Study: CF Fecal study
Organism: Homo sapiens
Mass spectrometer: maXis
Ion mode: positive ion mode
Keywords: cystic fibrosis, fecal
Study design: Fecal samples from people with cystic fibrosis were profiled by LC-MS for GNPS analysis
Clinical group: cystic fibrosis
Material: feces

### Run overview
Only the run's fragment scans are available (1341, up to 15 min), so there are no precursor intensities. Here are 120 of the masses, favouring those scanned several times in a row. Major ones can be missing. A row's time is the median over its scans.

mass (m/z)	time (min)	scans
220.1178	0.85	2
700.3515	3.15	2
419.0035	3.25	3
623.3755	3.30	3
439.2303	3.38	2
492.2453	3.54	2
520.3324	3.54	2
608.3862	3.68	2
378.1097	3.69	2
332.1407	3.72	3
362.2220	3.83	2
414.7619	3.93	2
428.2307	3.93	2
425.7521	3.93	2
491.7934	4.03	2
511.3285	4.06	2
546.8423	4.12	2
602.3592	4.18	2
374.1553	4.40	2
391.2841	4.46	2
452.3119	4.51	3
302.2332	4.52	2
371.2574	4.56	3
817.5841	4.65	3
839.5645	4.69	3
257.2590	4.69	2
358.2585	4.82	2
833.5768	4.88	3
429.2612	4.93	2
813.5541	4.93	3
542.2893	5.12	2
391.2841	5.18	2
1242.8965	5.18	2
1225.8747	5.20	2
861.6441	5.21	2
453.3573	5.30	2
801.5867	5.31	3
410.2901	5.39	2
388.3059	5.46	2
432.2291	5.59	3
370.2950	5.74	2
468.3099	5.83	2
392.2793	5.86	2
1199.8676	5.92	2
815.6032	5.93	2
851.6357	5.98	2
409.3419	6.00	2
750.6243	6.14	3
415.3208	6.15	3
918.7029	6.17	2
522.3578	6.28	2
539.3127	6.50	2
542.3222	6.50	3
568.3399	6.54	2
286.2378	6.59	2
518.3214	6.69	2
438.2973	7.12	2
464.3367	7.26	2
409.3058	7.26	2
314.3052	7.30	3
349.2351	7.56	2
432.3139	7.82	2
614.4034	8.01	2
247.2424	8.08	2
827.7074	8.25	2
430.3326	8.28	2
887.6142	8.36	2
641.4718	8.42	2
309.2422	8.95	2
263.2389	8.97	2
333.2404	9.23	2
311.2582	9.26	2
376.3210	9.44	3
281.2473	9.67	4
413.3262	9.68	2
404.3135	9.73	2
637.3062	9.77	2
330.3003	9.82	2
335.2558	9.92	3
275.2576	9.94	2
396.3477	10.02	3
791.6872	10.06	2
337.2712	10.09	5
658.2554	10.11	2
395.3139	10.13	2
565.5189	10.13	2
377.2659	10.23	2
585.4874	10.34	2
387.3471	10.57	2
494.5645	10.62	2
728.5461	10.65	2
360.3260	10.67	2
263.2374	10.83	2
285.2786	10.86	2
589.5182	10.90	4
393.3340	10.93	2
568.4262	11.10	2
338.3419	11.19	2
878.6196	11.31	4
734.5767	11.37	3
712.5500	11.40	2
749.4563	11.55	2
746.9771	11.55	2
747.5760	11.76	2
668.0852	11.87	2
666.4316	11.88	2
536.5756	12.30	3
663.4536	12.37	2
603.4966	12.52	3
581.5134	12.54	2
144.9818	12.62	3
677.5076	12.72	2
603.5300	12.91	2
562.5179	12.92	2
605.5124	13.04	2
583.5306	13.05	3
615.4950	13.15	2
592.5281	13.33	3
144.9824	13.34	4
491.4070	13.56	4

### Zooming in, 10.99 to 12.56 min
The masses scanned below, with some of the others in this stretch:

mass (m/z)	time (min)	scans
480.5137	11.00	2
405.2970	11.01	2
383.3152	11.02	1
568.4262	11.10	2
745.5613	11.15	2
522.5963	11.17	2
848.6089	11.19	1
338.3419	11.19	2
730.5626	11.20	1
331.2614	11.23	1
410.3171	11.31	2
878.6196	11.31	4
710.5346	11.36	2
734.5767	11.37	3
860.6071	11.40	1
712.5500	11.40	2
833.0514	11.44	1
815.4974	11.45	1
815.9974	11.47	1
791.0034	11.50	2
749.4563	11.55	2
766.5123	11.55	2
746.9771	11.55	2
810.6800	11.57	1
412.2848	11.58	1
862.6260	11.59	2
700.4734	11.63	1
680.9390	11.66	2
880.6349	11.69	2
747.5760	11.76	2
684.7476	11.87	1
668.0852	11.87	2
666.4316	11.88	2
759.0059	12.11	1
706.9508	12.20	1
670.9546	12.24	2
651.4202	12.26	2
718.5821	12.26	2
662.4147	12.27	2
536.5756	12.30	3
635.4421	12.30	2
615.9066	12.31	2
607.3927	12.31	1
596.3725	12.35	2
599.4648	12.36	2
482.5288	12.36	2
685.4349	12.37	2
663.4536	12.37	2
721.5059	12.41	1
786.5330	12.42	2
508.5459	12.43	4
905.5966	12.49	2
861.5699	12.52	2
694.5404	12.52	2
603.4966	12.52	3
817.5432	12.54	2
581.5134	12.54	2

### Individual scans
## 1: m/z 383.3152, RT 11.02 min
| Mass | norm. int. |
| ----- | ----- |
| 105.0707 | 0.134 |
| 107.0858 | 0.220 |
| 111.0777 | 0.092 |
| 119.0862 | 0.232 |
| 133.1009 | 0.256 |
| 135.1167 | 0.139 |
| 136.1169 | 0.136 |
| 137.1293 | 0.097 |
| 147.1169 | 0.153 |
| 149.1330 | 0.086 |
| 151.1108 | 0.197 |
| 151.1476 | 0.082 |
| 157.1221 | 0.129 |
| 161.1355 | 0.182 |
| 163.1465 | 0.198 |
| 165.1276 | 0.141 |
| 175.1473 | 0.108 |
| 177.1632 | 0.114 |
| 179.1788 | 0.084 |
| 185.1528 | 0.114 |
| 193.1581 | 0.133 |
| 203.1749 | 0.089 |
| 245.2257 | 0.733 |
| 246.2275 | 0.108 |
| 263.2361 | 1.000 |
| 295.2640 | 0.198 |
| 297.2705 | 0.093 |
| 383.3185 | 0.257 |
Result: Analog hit: Ricinoleic acid-C9:0 | CCCCCCCCC(=O)OC(CC=CCCCCCCCC(=O)O)CCCCCC | [M+H]+ | delta -56.0626 | -C4H8. So [M+H]+ of C23H42O4. The formula is firmer than the structure.
Annotated peaks: 383.3185: C23H43O4+ precursor | 263.2361: C18H31O+ loss of C5H12O3 | 193.1581: C13H21O+ loss of C10H22O3 | 179.1788: C13H23+ | 177.1632: C13H21+ | 175.1473: C13H19+ | 165.1276: C11H17O+ | 157.1221: C9H17O2+ | 151.1476: C11H19+ | 151.1108: C10H15O+ | 149.1330: C11H17+ | 147.1169: C11H15+ | 135.1167: C10H15+ | 133.1009: C10H13+ | 119.0862: C9H11+ | 107.0858: C8H11+ | 105.0707: C8H9+

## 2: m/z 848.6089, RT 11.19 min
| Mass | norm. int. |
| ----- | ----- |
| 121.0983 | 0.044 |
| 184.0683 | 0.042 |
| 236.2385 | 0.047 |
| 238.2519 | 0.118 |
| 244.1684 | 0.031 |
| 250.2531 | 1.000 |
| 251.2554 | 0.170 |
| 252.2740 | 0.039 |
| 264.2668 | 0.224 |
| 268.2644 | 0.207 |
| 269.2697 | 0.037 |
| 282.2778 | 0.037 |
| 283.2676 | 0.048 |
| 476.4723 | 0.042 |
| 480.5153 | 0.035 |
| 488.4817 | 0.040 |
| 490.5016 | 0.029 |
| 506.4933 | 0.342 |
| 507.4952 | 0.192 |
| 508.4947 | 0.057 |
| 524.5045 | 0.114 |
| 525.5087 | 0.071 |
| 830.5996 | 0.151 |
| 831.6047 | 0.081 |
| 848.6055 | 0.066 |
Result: C45H86NO13+; most likely C45H85NO13 as [M+H]+. No structure assigned. Confidence 0.98. Class: Sphingolipids.
Annotated peaks: 848.6055: C45H86NO13+ precursor | 830.5996: C45H84NO12+ loss of H2O | 524.5045: C33H66NO3+ | 506.4933: C33H64NO2+ | 488.4817: C33H62NO+ | 268.2644: C17H34NO+ | 264.2668: C18H34N+ | 250.2531: C17H32N+ | 238.2519: C16H32N+

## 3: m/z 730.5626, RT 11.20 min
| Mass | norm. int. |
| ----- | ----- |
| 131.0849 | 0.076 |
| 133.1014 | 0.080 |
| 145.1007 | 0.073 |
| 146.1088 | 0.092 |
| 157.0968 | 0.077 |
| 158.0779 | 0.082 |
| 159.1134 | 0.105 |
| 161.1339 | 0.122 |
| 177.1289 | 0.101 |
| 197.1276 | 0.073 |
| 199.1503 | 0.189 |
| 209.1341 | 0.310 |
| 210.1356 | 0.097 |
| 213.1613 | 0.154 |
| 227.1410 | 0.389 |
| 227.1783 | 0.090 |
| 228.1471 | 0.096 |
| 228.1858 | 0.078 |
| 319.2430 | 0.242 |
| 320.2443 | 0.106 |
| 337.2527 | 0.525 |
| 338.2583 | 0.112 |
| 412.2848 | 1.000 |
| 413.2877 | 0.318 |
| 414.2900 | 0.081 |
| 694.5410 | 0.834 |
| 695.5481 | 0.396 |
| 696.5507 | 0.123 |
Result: Losses from the precursor: 2 H2O to 694.5410. By mass alone: 145.1007 C11H13+, 133.1014 C10H13+, 131.0849 C10H11+.

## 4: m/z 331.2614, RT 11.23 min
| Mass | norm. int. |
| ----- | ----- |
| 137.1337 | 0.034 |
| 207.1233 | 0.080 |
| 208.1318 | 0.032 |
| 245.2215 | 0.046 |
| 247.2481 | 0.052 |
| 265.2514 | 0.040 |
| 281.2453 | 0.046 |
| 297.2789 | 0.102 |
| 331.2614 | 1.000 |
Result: Ion formula C20H36NaO2+; adduct and structure open. Another ion of the same compound would help confirm this.

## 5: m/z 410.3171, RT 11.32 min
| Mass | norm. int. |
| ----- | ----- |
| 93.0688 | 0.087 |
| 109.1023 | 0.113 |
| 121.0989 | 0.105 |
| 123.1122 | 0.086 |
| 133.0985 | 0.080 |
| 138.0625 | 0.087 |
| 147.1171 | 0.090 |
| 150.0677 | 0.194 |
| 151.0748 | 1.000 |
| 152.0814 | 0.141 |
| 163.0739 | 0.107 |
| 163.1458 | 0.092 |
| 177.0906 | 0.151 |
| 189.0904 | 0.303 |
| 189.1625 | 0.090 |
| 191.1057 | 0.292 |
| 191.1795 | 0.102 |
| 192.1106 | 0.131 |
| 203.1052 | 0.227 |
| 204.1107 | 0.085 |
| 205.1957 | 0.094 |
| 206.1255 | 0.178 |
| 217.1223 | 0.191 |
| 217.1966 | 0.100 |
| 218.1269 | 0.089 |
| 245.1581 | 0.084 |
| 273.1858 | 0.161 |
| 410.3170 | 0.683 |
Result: By mass alone: 152.0814 C7H10N3O+, 147.1171 C11H15+, 93.0688 C7H9+.

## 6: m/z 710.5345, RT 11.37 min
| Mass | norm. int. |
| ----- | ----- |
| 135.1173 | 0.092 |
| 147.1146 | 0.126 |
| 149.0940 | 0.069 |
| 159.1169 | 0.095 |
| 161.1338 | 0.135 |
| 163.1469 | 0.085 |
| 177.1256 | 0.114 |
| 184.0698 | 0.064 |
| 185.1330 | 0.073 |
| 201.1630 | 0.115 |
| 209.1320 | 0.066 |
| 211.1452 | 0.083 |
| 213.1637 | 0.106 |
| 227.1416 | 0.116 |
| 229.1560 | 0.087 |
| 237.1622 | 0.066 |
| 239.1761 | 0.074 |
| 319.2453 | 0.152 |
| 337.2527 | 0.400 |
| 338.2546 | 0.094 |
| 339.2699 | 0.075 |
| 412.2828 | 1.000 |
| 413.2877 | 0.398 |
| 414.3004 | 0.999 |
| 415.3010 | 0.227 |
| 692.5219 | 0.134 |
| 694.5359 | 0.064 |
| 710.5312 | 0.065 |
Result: C44H72NO6+; most likely C44H71NO6 as [M+H]+. No structure assigned. Confidence 0.80. Class: Steroids and steroid derivatives.
Annotated peaks: 710.5312: C44H72NO6+ precursor | 692.5219: C44H70NO5+ loss of H2O | 414.3004: C26H40NO3+ | 412.2828: C26H38NO3+ | 337.2527: C24H33O+ | 237.1622: C18H21+ | 227.1416: C16H19O+ | 213.1637: C16H21+ | 209.1320: C16H17+ | 201.1630: C15H21+ | 185.1330: C14H17+ | 163.1469: C12H19+ | 159.1169: C12H15+ | 135.1173: C10H15+
Possible structures for C44H71NO6 [M+H]+ (probability): CCCCCC=CCC=CCC=CCCCCC(=O)OC1CCC2(C)C(CCC3C2CC(O)C2(C)C(C(C)CCC(=O)NCC(=O)O)CCC32)C1 (in silico) (0.19) | not listed (0.81)

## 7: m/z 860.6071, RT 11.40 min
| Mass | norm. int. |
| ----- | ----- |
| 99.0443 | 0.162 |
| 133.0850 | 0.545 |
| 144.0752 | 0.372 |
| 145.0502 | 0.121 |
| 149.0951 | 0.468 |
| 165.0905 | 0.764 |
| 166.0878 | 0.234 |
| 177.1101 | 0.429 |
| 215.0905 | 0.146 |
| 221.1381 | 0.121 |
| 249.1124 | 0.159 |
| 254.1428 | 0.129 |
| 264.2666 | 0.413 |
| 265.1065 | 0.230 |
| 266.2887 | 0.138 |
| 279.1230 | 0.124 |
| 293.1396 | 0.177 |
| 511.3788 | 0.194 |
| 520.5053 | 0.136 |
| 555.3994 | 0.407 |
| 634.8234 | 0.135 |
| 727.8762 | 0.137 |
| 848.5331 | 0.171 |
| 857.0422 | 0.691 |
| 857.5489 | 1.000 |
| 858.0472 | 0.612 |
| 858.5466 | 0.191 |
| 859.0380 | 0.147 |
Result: By mass alone: 99.0443 C5H7O2+.

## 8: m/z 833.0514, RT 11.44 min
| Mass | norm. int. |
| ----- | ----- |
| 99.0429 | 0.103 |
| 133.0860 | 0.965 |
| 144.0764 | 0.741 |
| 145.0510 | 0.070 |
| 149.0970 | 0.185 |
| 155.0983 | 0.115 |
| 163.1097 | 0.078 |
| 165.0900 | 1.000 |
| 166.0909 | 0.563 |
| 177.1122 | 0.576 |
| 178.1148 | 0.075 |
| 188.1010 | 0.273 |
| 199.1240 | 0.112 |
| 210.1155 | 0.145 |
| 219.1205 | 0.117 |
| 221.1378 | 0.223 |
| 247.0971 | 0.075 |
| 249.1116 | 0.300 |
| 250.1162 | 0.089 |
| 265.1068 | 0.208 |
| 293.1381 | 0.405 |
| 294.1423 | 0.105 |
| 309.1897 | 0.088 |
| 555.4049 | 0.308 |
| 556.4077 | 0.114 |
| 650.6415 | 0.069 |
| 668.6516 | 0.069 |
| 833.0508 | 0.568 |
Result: By mass alone: 144.0764 C5H10N3O2+, 133.0860 C6H13O3+. Often a marker: 133.0860 (polyethylene glycol unit); isomers are possible.

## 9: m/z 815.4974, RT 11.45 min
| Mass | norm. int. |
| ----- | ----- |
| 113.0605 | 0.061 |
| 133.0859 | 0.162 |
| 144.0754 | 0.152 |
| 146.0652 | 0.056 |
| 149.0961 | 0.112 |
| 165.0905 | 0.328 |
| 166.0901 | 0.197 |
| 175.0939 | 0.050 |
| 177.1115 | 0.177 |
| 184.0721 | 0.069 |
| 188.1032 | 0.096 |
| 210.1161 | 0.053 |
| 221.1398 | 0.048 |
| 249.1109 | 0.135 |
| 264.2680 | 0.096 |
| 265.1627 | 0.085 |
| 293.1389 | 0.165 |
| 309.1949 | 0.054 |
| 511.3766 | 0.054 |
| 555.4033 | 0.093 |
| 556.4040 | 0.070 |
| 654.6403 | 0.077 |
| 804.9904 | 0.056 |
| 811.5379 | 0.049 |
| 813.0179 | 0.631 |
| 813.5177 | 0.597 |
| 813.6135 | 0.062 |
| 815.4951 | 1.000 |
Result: By mass alone: 149.0961 C10H13O+, 133.0859 C6H13O3+, 113.0605 C6H9O2+. Often a marker: 133.0859 (polyethylene glycol unit); isomers are possible.

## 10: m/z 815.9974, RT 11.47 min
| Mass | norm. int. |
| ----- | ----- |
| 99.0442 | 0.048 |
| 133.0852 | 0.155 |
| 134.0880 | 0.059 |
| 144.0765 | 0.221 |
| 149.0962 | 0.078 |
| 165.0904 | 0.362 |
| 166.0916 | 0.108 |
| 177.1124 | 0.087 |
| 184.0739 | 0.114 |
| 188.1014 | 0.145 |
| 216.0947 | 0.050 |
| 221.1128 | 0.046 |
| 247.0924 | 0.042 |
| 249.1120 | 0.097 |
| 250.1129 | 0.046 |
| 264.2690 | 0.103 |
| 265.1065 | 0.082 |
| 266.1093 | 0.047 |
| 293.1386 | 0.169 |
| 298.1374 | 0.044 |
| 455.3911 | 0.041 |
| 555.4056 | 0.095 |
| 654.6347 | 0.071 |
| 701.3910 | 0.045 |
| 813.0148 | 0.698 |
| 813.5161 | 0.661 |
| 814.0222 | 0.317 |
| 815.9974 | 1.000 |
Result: By mass alone: 149.0962 C10H13O+, 99.0442 C5H7O2+.

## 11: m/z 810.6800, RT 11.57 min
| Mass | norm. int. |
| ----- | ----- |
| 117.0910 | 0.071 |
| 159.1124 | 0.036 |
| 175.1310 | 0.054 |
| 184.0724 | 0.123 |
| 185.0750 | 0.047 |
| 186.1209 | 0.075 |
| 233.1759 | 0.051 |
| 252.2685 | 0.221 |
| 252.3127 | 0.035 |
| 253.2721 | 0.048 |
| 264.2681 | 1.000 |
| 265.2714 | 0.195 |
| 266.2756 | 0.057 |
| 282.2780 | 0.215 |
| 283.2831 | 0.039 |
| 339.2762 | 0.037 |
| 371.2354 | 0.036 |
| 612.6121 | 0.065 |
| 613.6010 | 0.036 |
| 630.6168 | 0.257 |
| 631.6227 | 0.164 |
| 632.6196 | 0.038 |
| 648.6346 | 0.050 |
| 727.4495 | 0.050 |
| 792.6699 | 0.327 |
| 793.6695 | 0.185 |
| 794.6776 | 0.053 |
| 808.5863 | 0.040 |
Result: HexCer 18:1;O2/24:1, C48H91NO8, [M+H]+; hexosylceramide by its class-specific fragments.
Annotated peaks: 792.6699: C48H90NO7+ loss of H2O | 630.6168: C42H80NO2+ loss of C6H12O6 | 282.2780: C18H36NO+ | 264.2681: C18H34N+ | 252.2685: C17H34N+ | 117.0910: C6H13O2+

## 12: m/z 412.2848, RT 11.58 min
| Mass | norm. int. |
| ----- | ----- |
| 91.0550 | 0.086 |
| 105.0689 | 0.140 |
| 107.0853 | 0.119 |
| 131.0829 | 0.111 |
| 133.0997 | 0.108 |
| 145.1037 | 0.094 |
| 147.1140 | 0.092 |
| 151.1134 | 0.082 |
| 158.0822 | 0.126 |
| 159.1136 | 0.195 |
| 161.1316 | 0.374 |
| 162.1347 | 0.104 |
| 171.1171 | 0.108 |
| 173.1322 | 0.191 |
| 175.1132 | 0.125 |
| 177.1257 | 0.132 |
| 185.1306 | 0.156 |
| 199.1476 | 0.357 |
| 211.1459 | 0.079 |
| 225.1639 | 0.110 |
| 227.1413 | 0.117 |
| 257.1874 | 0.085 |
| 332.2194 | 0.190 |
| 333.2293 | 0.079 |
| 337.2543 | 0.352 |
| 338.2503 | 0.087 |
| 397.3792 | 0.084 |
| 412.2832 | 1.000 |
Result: Best ion formula, uncertain: C26H38NO3+.

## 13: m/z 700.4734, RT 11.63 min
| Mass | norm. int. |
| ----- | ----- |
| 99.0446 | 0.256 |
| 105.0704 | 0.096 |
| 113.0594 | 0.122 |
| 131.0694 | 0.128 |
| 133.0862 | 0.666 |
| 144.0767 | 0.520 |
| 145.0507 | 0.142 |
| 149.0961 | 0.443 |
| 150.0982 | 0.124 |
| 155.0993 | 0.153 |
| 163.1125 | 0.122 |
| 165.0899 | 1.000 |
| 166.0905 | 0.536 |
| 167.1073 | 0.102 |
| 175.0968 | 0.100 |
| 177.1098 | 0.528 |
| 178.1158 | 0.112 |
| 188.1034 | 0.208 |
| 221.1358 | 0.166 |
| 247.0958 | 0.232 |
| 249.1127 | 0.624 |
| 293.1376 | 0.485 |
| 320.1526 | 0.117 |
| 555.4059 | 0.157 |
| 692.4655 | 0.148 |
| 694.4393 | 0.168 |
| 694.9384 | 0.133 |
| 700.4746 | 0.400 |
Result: By mass alone: 167.1073 C10H15O2+, 163.1125 C11H15O+, 149.0961 C10H13O+, 133.0862 C6H13O3+, 105.0704 C8H9+, 99.0446 C5H7O2+. Often a marker: 133.0862 (polyethylene glycol unit); isomers are possible.

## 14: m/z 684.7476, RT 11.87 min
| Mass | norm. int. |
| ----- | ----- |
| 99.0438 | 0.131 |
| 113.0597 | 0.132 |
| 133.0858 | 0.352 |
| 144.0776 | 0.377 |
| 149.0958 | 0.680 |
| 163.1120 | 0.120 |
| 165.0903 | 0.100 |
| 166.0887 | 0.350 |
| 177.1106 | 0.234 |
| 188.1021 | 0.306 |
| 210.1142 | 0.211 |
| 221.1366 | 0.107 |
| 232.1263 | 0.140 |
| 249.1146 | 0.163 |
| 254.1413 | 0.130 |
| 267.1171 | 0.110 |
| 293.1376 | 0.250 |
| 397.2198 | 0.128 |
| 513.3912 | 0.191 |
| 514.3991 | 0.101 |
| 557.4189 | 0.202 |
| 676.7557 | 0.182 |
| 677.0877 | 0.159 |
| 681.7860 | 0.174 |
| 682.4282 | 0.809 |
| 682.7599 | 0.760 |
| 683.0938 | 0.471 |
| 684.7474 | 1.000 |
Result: By mass alone: 163.1120 C11H15O+, 113.0597 C6H9O2+.

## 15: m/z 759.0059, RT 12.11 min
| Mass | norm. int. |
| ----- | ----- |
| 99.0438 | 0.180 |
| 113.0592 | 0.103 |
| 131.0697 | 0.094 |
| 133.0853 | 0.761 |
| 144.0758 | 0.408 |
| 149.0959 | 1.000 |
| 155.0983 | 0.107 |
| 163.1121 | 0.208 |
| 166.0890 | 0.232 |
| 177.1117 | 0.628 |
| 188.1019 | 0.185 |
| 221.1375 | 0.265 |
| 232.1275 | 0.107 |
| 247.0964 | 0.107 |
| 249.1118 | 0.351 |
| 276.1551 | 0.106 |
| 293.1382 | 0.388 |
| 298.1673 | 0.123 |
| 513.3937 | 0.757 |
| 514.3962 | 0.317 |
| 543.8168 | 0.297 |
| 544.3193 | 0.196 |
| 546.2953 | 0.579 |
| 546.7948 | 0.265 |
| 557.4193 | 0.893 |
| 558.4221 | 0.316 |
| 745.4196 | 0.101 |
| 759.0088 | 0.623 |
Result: By mass alone: 163.1121 C11H15O+, 144.0758 C5H10N3O2+.

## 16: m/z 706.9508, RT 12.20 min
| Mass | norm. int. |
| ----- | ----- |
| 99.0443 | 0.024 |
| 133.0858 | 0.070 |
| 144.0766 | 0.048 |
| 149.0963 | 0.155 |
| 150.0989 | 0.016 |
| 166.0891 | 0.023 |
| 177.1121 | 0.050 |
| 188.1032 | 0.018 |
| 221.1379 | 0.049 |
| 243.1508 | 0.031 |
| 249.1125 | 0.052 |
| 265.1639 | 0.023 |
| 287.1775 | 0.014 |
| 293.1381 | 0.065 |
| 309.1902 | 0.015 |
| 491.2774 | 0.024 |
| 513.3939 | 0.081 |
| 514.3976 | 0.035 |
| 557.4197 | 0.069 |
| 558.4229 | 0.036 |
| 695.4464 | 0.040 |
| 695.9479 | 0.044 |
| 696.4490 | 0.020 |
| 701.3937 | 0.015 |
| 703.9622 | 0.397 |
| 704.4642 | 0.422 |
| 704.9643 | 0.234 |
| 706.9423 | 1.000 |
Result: By mass alone: 149.0963 C10H13O+, 99.0443 C5H7O2+.

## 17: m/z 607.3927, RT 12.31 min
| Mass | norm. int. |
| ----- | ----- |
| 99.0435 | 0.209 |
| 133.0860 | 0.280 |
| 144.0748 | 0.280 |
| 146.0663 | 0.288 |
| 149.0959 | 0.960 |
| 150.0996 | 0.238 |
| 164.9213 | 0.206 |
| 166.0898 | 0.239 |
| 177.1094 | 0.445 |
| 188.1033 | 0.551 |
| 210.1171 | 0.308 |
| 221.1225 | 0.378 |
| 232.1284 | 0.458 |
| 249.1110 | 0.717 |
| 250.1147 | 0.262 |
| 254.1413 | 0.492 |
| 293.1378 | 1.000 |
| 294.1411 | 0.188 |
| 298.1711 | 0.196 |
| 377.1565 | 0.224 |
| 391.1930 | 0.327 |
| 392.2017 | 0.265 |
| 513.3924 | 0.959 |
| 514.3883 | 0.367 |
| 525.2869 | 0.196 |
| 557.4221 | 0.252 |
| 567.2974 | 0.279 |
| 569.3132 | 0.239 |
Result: By mass alone: 133.0860 C6H13O3+. Often a marker: 133.0860 (polyethylene glycol unit); isomers are possible.

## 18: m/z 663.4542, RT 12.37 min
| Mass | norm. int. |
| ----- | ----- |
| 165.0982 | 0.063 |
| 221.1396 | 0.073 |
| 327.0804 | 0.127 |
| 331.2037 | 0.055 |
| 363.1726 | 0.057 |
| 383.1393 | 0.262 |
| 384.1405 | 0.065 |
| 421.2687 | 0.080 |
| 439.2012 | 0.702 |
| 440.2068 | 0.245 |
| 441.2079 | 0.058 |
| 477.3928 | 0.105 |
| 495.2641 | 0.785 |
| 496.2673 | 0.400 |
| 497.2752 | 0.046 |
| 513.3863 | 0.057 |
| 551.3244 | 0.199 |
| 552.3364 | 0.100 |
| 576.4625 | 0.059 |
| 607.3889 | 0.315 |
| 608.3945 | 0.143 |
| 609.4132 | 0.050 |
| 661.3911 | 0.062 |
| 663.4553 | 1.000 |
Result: Level 2: Tris(2,4-di-tert-butylphenyl)phosphate | C42H63O4P | [M+H]+ | CC(C)(C)c1ccc(OP(=O)(Oc2ccc(C(C)(C)C)cc2C(C)(C)C)Oc2ccc(C(C)(C)C)cc2C(C)(C)C)c(C(C)(C)C)c1.
Annotated peaks: 663.4553: C42H64O4P+ precursor | 607.3889: C38H56O4P+ loss of C4H8 | 552.3364: C34H49O4P+• | 551.3244: C34H48O4P+ loss of C8H16 | 495.2641: C30H40O4P+ loss of C12H24 | 439.2012: C26H32O4P+ | 383.1393: C22H24O4P+

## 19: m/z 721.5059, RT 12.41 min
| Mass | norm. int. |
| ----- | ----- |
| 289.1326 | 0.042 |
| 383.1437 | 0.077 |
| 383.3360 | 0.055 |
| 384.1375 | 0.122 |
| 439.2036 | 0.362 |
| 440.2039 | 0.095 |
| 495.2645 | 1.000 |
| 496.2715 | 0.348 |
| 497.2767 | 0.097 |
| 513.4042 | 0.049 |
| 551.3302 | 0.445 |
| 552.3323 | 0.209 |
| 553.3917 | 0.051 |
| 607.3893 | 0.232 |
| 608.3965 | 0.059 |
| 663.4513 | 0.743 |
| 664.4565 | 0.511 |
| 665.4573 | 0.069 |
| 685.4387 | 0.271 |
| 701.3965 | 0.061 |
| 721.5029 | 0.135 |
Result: Best ion formula, uncertain: C44H70N2O4P+. Another ion of the same compound would help confirm this. Confidence 0.79.
Annotated peaks: 721.5029: C44H70N2O4P+ precursor | 664.4565: C42H65O4P+• | 663.4513: C42H64O4P+ loss of C2H6N2 | 607.3893: C38H56O4P+ loss of C6H14N2 | 551.3302: C34H48O4P+ loss of C10H22N2 | 496.2715: C30H41O4P+• | 495.2645: C30H40O4P+ | 439.2036: C26H32O4P+ | 289.1326: C19H17N2O+

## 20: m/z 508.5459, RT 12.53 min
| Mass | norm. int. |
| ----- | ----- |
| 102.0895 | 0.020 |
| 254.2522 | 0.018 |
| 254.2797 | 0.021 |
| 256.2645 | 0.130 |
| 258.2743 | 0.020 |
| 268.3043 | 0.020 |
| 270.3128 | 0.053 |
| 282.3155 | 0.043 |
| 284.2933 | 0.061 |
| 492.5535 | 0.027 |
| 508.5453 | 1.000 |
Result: [M+H]+ of C34H69NO; a weak lead is N-octadecylhexadecanamide, CCCCCCCCCCCCCCCCCCNC(=O)CCCCCCCCCCCCCCC or something close to it. Confidence 0.59.
Annotated peaks: 508.5453: C34H70NO+ precursor | 284.2933: C18H38NO+ | 282.3155: C19H40N+ | 256.2645: C16H34NO+

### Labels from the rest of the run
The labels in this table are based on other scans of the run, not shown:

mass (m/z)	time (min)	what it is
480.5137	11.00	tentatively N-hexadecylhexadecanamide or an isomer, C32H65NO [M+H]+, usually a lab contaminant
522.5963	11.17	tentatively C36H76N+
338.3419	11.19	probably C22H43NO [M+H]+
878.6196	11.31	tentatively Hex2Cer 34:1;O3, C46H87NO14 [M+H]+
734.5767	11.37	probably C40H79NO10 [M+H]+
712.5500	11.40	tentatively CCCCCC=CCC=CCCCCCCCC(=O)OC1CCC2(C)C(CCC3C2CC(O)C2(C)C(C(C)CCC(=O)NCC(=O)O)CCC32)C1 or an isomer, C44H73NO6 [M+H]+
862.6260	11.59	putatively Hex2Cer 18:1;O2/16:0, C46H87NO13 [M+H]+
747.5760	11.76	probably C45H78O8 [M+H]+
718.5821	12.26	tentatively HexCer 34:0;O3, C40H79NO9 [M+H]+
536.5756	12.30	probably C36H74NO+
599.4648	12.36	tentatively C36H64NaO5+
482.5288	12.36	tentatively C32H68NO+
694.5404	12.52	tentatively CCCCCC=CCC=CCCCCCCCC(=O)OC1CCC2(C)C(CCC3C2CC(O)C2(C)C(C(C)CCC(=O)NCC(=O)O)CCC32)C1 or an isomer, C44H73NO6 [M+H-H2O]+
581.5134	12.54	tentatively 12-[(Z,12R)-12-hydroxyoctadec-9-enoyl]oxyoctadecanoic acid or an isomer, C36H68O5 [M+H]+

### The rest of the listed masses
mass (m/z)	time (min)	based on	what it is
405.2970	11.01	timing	probably [M+Na]+ of the molecule that gives 383.3152 (C23H42O4)
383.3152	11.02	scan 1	probably C23H42O4 [M+H]+
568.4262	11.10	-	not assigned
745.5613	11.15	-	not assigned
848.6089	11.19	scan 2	probably C45H85NO13 [M+H]+
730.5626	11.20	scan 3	not assigned
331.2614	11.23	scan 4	probably C20H36NaO2+
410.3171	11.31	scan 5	not assigned
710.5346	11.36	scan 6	probably C44H71NO6 [M+H]+
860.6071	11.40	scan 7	not assigned
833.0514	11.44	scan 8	not assigned
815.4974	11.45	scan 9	not assigned
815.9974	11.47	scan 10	not assigned
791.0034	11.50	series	probably an ethoxylated polymer, one of a series 44.026 Da apart in neutral mass
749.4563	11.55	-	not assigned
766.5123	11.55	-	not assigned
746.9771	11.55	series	probably an ethoxylated polymer, one of a series 44.026 Da apart in neutral mass
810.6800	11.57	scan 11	HexCer 18:1;O2/24:1, C48H91NO8 [M+H]+
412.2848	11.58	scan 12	tentatively C26H38NO3+
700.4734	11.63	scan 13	not assigned
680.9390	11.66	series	probably an ethoxylated polymer, one of a series 44.026 Da apart in neutral mass
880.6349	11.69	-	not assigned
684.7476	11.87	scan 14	not assigned
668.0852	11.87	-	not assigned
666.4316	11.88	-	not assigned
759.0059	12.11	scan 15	not assigned
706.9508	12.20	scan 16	not assigned
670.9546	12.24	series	probably an ethoxylated polymer, one of a series 44.026 Da apart in neutral mass
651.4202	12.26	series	probably an ethoxylated polymer, one of a series 44.026 Da apart in neutral mass
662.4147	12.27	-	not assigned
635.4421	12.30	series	probably an ethoxylated polymer, one of a series 44.026 Da apart in neutral mass
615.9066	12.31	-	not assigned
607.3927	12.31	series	probably an ethoxylated polymer, one of a series 44.026 Da apart in neutral mass
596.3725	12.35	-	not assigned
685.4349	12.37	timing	probably [M+Na]+ of the molecule that gives 663.4536 (putatively Tris(2,4-di-tert-butylphenyl)phosphate), usually a lab contaminant
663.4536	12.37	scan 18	putatively Tris(2,4-di-tert-butylphenyl)phosphate, C42H63O4P [M+H]+, usually a lab contaminant
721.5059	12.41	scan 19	tentatively C44H70N2O4P+
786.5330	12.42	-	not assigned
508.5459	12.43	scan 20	tentatively N-octadecylhexadecanamide or an isomer, C34H69NO [M+H]+
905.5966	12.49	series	probably an ethoxylated polymer, one of a series 44.026 Da apart in neutral mass
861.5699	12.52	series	probably an ethoxylated polymer, one of a series 44.026 Da apart in neutral mass
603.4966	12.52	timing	probably [M+Na]+ of the molecule that gives 581.5134 (C36H68O5)
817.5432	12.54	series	probably an ethoxylated polymer, one of a series 44.026 Da apart in neutral mass

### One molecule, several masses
- At 11.02 min, 2 masses probably come from one molecule, C23H42O4: 383.3152 [M+H]+ and 405.2970 [M+Na]+.
- At 12.37 min, 2 masses probably come from one molecule, putatively Tris(2,4-di-tert-butylphenyl)phosphate (C42H63O4P), usually a lab contaminant: 663.4536 [M+H]+ and 685.4349 [M+Na]+.
- At 12.54 min, 2 masses probably come from one molecule, tentatively 12-[(Z,12R)-12-hydroxyoctadec-9-enoyl]oxyoctadecanoic acid or an isomer (C36H68O5): 581.5134 [M+H]+ and 603.4966 [M+Na]+.